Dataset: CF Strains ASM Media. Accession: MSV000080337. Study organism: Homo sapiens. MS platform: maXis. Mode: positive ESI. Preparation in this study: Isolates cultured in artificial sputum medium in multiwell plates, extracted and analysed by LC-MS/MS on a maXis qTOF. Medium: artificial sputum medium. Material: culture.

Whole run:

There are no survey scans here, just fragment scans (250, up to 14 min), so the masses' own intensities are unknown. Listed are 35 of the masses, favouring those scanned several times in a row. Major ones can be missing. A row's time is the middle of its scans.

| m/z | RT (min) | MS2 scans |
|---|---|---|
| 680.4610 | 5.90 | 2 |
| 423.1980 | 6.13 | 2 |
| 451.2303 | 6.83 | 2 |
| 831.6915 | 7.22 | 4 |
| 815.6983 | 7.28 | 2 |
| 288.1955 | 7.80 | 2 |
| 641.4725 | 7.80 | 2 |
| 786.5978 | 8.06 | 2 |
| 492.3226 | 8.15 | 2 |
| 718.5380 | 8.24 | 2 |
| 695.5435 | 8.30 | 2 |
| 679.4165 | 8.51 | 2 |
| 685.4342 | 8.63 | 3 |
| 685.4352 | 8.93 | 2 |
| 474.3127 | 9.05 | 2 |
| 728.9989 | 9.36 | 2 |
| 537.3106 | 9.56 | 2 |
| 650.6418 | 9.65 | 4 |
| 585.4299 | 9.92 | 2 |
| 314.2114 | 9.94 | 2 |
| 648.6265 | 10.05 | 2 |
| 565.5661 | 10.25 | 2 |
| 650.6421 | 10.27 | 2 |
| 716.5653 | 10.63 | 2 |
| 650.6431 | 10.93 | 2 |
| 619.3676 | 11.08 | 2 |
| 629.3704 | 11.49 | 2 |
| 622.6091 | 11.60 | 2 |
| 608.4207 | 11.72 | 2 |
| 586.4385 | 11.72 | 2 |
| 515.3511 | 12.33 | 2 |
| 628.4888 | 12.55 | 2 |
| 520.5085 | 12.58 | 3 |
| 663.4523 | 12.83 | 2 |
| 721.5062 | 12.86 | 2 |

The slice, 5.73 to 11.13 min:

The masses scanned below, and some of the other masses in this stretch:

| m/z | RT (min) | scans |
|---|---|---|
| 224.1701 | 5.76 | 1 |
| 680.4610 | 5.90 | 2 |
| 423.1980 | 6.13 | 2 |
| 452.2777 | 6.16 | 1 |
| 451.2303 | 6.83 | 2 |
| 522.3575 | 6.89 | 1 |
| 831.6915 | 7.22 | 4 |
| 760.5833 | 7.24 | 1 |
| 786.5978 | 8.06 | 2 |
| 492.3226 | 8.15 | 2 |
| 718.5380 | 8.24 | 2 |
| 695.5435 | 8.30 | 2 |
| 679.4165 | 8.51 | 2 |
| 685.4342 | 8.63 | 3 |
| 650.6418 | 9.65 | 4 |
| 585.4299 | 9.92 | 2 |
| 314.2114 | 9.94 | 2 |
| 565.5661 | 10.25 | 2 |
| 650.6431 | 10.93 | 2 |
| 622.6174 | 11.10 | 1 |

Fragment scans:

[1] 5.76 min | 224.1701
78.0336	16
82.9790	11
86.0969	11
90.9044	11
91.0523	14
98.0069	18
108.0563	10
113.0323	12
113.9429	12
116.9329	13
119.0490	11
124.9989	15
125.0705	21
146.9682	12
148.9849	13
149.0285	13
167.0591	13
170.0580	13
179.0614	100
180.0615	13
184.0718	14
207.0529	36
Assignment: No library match. No formula scored well.

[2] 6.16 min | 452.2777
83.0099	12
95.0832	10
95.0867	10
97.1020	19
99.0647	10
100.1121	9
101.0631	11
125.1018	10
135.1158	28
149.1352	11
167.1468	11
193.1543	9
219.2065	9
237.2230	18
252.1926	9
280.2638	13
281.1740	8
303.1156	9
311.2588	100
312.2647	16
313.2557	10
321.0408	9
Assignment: Lipid: LPE 16:1 (C21H42NO7P, [M+H]+).
Peak formulas, by exact mass: 95.0867: C7H11+; 97.1020: C7H13+; 100.1121: C6H14N+; 135.1158: C10H15+; 237.2230: C16H29O+; 280.2638: C18H34NO+ (C3H9O6P lost); 311.2588: C19H35O3+ (C2H8NO4P lost)

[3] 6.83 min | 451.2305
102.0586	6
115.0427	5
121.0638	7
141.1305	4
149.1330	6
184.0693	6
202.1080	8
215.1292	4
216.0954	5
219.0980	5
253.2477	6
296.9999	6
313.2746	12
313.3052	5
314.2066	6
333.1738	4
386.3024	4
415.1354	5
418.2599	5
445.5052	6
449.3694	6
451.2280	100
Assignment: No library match. No formula scored well. Small ions: 149.1330 C11H17+.

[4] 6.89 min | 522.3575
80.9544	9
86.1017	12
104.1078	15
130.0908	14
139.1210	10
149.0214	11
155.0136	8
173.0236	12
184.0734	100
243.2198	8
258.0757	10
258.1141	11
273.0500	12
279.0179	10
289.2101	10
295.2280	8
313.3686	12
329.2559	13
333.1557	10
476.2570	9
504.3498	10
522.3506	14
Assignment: [M+H]+ of LPC 18:1, C26H52NO7P (rule-based lipid annotation).
Peak formulas, by exact mass: 104.1078: C5H14NO+; 184.0734: C5H15NO4P+; 295.2280: C18H31O3+; 522.3506: precursor

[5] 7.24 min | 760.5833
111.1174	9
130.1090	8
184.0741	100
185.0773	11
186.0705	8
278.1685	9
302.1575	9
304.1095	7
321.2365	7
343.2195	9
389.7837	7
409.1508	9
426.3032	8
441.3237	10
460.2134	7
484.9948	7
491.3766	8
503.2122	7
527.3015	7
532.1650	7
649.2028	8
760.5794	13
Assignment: Fragments are those of a phosphatidylcholine. Mass fits PC 34:1, C42H82NO8P, as [M+H]+.
Peak formulas, by exact mass: 111.1174: C8H15+; 184.0741: C5H15NO4P+; 304.1095: C16H19NO3P+; 760.5794: precursor

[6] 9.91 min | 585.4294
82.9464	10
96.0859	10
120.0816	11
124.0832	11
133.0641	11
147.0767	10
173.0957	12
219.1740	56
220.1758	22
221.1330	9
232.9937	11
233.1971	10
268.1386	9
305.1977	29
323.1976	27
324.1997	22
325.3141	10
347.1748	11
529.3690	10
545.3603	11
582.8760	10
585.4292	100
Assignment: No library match. No formula scored well. Neutral losses: C4H8 to 529.3690. Small ions: 120.0816 C8H10N+. Possible markers: 120.0816 (phenylalanine immonium).

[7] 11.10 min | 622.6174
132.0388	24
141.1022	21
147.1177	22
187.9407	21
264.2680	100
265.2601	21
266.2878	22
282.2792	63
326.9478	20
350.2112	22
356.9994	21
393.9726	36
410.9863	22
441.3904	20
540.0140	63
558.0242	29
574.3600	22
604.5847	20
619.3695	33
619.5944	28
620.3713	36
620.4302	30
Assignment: Tentative composition C40H80NO3+. This scan alone may not settle the call.

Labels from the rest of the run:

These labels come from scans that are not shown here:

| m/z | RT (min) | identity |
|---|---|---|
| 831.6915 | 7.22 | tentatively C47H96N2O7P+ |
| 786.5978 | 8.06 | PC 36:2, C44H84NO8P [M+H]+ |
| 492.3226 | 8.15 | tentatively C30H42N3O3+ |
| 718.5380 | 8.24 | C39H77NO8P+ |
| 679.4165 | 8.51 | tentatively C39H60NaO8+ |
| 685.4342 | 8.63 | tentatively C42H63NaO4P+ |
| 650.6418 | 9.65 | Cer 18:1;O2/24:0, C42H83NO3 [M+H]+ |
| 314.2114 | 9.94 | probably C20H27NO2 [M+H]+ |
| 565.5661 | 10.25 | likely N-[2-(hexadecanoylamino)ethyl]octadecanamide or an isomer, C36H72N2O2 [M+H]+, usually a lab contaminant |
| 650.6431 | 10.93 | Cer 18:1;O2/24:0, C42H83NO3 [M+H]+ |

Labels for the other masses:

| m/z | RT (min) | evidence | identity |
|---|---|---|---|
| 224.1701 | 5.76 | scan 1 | not assigned |
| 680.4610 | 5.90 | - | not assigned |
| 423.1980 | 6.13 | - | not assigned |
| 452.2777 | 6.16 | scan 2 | LPE 16:1, C21H42NO7P [M+H]+ |
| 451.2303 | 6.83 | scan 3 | not assigned |
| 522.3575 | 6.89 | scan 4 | LPC 18:1, C26H52NO7P [M+H]+ |
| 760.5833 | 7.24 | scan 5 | PC 34:1, C42H82NO8P [M+H]+ |
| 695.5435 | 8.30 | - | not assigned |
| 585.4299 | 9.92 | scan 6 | not assigned |
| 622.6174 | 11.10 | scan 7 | tentatively C40H80NO3+ |